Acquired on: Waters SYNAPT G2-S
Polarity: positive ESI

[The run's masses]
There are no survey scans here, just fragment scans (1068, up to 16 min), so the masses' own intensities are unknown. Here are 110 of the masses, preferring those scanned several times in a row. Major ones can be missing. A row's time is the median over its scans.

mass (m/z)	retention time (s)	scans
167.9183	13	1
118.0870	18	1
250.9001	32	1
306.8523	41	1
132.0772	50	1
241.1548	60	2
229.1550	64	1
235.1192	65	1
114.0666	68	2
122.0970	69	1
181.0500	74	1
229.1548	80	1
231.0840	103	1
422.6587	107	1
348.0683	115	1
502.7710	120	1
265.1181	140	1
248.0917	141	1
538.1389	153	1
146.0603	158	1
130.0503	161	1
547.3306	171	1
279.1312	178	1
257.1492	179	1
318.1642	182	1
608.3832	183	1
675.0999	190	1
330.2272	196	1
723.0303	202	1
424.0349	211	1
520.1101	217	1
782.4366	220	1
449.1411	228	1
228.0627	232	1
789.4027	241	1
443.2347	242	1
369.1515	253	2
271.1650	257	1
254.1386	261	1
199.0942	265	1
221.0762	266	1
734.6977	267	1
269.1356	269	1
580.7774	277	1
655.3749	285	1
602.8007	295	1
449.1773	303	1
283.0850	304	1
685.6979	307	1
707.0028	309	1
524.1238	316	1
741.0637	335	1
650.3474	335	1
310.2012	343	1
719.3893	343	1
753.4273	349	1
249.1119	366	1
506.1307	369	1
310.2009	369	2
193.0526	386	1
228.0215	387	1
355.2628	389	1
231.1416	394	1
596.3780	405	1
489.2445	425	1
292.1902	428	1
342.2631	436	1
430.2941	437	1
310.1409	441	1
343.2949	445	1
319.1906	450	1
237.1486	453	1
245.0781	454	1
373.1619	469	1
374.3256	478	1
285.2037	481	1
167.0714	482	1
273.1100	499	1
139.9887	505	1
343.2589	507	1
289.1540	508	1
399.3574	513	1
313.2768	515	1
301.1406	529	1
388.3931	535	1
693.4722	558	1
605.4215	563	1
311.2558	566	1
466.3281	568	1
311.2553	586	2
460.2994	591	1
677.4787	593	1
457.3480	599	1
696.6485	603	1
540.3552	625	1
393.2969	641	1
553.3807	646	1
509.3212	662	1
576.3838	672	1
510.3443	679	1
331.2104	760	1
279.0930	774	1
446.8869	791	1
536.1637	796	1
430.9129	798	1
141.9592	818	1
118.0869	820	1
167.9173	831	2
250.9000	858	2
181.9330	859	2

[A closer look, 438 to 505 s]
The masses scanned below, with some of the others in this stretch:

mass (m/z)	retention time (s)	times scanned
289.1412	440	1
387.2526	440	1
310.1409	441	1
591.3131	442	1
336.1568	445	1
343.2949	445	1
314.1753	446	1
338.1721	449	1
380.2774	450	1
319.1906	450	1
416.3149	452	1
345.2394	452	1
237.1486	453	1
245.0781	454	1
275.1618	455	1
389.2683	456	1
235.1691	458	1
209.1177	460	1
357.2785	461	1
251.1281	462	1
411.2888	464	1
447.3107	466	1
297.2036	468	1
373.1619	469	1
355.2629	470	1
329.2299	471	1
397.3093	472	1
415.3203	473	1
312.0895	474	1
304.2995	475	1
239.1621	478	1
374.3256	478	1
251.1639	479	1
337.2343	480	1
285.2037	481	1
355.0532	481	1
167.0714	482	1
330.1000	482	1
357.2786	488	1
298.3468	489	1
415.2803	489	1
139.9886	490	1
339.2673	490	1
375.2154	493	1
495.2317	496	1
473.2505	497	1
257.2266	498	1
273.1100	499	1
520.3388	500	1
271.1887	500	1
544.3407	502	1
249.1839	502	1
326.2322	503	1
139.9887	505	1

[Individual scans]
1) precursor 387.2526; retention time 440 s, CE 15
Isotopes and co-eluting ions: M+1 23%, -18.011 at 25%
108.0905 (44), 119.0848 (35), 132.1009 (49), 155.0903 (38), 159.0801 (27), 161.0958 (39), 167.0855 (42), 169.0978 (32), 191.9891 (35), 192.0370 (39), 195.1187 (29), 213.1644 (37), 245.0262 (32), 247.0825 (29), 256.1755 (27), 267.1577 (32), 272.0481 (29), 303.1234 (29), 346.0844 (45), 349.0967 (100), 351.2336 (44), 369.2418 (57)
Mass differences fit H2O to 369.2418, 2 H2O to 351.2336. Ion formula probably C24H35O4+. Some main peaks are unassigned, so the spectrum may be mixed.

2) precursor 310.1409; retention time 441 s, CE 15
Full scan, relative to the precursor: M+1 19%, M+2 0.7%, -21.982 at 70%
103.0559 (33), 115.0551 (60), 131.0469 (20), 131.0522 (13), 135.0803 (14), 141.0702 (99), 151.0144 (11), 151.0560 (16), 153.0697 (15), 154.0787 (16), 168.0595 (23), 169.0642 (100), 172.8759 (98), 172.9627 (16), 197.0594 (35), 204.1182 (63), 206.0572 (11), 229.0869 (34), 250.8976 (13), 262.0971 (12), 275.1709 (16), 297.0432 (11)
Likely formula C17H21NO3 ([M+Na]+, ion C17H21NNaO3+). This ion alone may not settle the call. (p = 0.74)

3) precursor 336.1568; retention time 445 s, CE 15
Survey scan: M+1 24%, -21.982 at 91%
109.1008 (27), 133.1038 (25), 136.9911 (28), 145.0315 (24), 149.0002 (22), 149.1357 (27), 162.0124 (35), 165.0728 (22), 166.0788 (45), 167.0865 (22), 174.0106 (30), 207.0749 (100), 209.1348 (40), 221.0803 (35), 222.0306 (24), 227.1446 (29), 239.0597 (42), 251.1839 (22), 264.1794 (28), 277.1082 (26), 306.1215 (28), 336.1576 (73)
Ion formula C19H23NNaO3+; adduct and structure open. This ion alone may not settle the call. Some main peaks are unassigned, so the spectrum may be mixed.

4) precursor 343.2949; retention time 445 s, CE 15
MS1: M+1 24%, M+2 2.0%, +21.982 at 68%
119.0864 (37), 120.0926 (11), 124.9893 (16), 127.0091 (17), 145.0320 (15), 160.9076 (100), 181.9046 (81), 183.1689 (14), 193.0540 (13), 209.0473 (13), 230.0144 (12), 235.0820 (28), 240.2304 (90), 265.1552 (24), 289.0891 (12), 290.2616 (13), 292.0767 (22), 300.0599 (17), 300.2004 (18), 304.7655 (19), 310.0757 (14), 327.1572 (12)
Ion formula C19H39N2O3+; adduct and structure open. This scan alone may not settle the call. Some main peaks are unassigned, so the spectrum may be mixed.

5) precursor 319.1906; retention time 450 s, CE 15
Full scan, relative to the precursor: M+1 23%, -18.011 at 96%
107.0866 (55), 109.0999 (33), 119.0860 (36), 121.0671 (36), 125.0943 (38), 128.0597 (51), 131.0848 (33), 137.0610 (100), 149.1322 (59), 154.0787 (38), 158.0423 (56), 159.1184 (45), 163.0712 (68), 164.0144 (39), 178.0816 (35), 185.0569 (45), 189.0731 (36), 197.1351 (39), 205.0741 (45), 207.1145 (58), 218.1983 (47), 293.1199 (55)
Ion formula probably C19H27O4+. Some main peaks are unassigned, so the spectrum may be mixed.

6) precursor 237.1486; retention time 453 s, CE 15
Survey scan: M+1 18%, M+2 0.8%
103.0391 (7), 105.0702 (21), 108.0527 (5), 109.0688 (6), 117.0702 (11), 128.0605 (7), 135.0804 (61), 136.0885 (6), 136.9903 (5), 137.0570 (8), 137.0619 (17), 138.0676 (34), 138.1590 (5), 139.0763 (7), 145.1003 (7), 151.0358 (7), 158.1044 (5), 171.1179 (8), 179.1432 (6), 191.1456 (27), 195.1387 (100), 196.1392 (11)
Ion formula C14H21O3+; adduct and structure open. (p = 0.97)

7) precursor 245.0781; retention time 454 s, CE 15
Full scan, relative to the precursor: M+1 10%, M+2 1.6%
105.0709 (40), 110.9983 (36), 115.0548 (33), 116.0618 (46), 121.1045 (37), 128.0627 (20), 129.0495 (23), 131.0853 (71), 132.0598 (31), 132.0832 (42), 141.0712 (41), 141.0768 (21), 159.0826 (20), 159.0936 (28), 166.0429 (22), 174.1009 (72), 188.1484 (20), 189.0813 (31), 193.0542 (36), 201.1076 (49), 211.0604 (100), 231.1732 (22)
Small ions: 115.0548 C9H7+, 105.0709 C8H9+.

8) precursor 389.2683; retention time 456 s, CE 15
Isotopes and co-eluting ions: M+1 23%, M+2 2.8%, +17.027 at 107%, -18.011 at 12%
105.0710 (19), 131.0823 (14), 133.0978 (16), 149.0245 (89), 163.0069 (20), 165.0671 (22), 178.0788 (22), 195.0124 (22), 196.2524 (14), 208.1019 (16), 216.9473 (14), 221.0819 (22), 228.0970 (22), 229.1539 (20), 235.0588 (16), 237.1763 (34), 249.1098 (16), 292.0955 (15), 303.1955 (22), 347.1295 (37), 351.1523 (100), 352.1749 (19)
Ion formula probably C24H37O4+. This ion alone may not settle the call. Some main peaks are unassigned, so the spectrum may be mixed.

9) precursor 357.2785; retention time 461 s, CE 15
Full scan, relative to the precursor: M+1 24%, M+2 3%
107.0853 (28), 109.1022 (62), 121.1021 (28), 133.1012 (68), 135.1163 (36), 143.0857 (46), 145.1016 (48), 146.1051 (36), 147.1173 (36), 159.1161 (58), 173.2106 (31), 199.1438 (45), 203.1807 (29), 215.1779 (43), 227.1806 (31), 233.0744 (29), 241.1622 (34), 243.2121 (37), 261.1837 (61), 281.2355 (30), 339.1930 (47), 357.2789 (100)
Ion formula probably C24H37O2+. (p = 0.83)

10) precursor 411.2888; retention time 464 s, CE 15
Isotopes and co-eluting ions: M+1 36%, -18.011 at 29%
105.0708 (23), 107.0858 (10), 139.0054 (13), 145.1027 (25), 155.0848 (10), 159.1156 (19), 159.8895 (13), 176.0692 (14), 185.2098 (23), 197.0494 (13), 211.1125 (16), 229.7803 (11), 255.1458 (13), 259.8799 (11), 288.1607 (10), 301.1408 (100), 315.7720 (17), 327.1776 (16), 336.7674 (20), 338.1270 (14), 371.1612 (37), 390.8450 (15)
Small ions: 107.0858 C8H11+, 105.0708 C8H9+.

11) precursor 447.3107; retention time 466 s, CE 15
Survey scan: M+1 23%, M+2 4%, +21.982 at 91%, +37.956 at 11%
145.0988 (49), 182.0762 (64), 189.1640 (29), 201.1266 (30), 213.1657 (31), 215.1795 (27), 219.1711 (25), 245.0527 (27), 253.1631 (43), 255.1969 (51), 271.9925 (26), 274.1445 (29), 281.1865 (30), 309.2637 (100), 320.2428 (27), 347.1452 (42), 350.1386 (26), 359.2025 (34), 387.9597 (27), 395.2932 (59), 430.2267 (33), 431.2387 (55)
Not annotated.

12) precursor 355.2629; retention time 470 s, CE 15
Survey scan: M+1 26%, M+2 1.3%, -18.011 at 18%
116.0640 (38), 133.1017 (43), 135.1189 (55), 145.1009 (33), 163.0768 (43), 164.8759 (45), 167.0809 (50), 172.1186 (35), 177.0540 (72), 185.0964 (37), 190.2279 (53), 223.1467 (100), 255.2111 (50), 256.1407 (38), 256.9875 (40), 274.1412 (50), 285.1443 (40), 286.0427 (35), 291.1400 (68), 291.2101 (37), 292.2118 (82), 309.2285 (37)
Ion formula C24H35O2+; adduct and structure open. This scan alone may not settle the call. Some main peaks are unassigned, so the spectrum may be mixed.

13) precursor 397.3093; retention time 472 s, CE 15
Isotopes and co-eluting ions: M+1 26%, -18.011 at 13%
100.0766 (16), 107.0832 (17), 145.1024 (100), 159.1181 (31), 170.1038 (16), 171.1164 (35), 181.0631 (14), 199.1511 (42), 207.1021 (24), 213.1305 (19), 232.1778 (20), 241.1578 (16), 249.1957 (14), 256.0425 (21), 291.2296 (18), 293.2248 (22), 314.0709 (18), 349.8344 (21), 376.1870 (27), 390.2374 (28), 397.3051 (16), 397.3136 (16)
Ion formula probably C27H41O2+. Some main peaks are unassigned, so the spectrum may be mixed.

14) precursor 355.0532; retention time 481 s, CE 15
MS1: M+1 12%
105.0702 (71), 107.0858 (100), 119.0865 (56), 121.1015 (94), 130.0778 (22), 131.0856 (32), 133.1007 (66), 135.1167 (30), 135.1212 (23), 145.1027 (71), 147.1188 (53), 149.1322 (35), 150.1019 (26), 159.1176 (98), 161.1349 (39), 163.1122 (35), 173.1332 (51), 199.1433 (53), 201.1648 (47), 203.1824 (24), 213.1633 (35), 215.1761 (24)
Small ions: 131.0856 C10H11+, 121.1015 C9H13+, 119.0865 C9H11+, 107.0858 C8H11+, 105.0702 C8H9+.

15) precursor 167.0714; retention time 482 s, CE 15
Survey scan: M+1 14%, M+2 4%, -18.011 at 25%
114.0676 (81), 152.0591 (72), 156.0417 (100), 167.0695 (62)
Ion formula probably C9H11O3+. This scan alone may not settle the call. Some main peaks are unassigned, so the spectrum may be mixed.

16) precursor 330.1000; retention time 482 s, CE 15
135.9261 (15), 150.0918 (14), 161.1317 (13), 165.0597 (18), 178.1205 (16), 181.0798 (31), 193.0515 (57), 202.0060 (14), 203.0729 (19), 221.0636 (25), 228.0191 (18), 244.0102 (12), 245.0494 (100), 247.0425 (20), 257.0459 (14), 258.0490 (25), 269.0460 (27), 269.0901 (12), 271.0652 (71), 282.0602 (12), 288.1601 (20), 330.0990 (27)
Formula candidates: C14H20NO6S+ 0.34. The spectrum may be mixed.

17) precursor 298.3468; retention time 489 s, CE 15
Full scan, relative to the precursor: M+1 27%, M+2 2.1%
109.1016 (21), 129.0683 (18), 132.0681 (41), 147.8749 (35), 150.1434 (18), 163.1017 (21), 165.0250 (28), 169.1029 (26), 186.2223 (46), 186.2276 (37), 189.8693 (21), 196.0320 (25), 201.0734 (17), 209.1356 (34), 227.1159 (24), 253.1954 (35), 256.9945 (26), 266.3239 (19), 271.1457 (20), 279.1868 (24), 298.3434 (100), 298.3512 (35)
Ion formula probably C20H44N+. Some main peaks are unassigned, so the spectrum may be mixed.

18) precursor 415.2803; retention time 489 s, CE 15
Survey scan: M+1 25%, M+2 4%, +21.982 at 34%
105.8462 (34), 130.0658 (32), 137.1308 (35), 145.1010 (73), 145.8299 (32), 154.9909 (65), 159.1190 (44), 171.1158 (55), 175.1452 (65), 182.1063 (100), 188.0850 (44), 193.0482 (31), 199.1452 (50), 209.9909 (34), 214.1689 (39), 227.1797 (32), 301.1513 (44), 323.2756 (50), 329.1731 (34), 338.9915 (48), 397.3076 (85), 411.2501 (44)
Small ions: 130.0658 C9H8N+. Commonly read as 130.0658 (indole methylene), though other structures fit.

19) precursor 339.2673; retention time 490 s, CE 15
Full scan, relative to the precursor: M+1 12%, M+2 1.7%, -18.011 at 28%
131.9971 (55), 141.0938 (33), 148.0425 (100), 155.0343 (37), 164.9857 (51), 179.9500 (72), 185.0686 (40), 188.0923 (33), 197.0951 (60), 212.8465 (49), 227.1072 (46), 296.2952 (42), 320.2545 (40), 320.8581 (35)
Ion formula probably C24H35O+. This ion alone may not settle the call. Some main peaks are unassigned, so the spectrum may be mixed.

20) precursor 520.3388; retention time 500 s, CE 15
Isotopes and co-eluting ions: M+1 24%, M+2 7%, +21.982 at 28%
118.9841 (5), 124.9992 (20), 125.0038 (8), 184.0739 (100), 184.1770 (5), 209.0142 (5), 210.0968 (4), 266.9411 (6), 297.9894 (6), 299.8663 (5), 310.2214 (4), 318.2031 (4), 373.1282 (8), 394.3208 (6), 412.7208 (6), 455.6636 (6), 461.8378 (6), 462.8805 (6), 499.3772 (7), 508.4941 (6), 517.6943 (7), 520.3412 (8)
A weak lead: LPC 18:2, C26H50NO7P, [M+H]+. (p = 0.58)

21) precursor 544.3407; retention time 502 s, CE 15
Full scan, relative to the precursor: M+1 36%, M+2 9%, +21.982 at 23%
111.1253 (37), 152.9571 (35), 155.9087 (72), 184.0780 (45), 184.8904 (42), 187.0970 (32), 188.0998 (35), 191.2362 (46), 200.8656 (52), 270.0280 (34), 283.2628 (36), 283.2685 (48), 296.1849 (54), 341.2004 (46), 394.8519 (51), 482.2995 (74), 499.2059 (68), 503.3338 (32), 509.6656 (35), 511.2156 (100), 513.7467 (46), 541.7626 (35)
Ion formula probably C28H51NO7P+. Some main peaks are unassigned, so the spectrum may be mixed.

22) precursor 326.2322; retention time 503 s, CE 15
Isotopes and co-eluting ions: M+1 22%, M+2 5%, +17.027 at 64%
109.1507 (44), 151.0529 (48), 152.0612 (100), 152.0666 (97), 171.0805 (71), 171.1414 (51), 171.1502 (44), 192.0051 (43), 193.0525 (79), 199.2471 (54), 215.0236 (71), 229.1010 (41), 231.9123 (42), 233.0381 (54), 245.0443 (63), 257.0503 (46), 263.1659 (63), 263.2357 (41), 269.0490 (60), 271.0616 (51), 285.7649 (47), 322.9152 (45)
Ion formula probably C18H32NO4+. Some main peaks are unassigned, so the spectrum may be mixed.

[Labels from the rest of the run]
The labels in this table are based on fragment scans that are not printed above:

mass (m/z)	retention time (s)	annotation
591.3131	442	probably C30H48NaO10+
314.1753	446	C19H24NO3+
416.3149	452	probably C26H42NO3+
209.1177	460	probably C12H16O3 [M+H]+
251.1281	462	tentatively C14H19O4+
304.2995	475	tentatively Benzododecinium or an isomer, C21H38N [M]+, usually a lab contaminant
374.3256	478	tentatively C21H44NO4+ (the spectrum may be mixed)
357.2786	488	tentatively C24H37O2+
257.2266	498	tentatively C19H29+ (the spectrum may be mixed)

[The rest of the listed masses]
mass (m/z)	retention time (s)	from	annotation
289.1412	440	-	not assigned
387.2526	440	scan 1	tentatively C24H35O4+ (the spectrum may be mixed)
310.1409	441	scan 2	probably C17H21NO3 [M+Na]+
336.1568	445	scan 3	probably C19H23NNaO3+ (the spectrum may be mixed)
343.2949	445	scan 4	probably C19H39N2O3+ (the spectrum may be mixed)
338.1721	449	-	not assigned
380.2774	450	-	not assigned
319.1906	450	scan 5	tentatively C19H27O4+ (the spectrum may be mixed)
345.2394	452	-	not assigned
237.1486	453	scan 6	C14H21O3+
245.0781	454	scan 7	not assigned
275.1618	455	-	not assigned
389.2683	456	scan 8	tentatively C24H37O4+ (the spectrum may be mixed)
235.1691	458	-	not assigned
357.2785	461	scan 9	tentatively C24H37O2+
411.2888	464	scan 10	not assigned
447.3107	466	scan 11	not assigned
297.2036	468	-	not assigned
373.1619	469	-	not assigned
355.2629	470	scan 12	probably C24H35O2+ (the spectrum may be mixed)
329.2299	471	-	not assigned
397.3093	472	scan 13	tentatively C27H41O2+ (the spectrum may be mixed)
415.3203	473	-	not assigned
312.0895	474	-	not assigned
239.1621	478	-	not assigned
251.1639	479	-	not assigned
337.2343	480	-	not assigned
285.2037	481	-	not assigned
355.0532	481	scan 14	not assigned
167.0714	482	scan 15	tentatively C9H11O3+ (the spectrum may be mixed)
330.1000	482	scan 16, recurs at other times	not assigned (perhaps background, or a peak's tail)
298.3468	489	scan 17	tentatively C20H44N+ (the spectrum may be mixed)
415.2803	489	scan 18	not assigned
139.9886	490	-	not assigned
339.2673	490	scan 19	tentatively C24H35O+ (the spectrum may be mixed)
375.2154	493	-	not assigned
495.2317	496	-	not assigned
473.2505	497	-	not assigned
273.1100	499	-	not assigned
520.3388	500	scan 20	tentatively LPC 18:2, C26H50NO7P [M+H]+
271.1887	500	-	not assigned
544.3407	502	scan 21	tentatively C28H51NO7P+ (the spectrum may be mixed)
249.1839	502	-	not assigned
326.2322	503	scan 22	tentatively C18H32NO4+ (the spectrum may be mixed)
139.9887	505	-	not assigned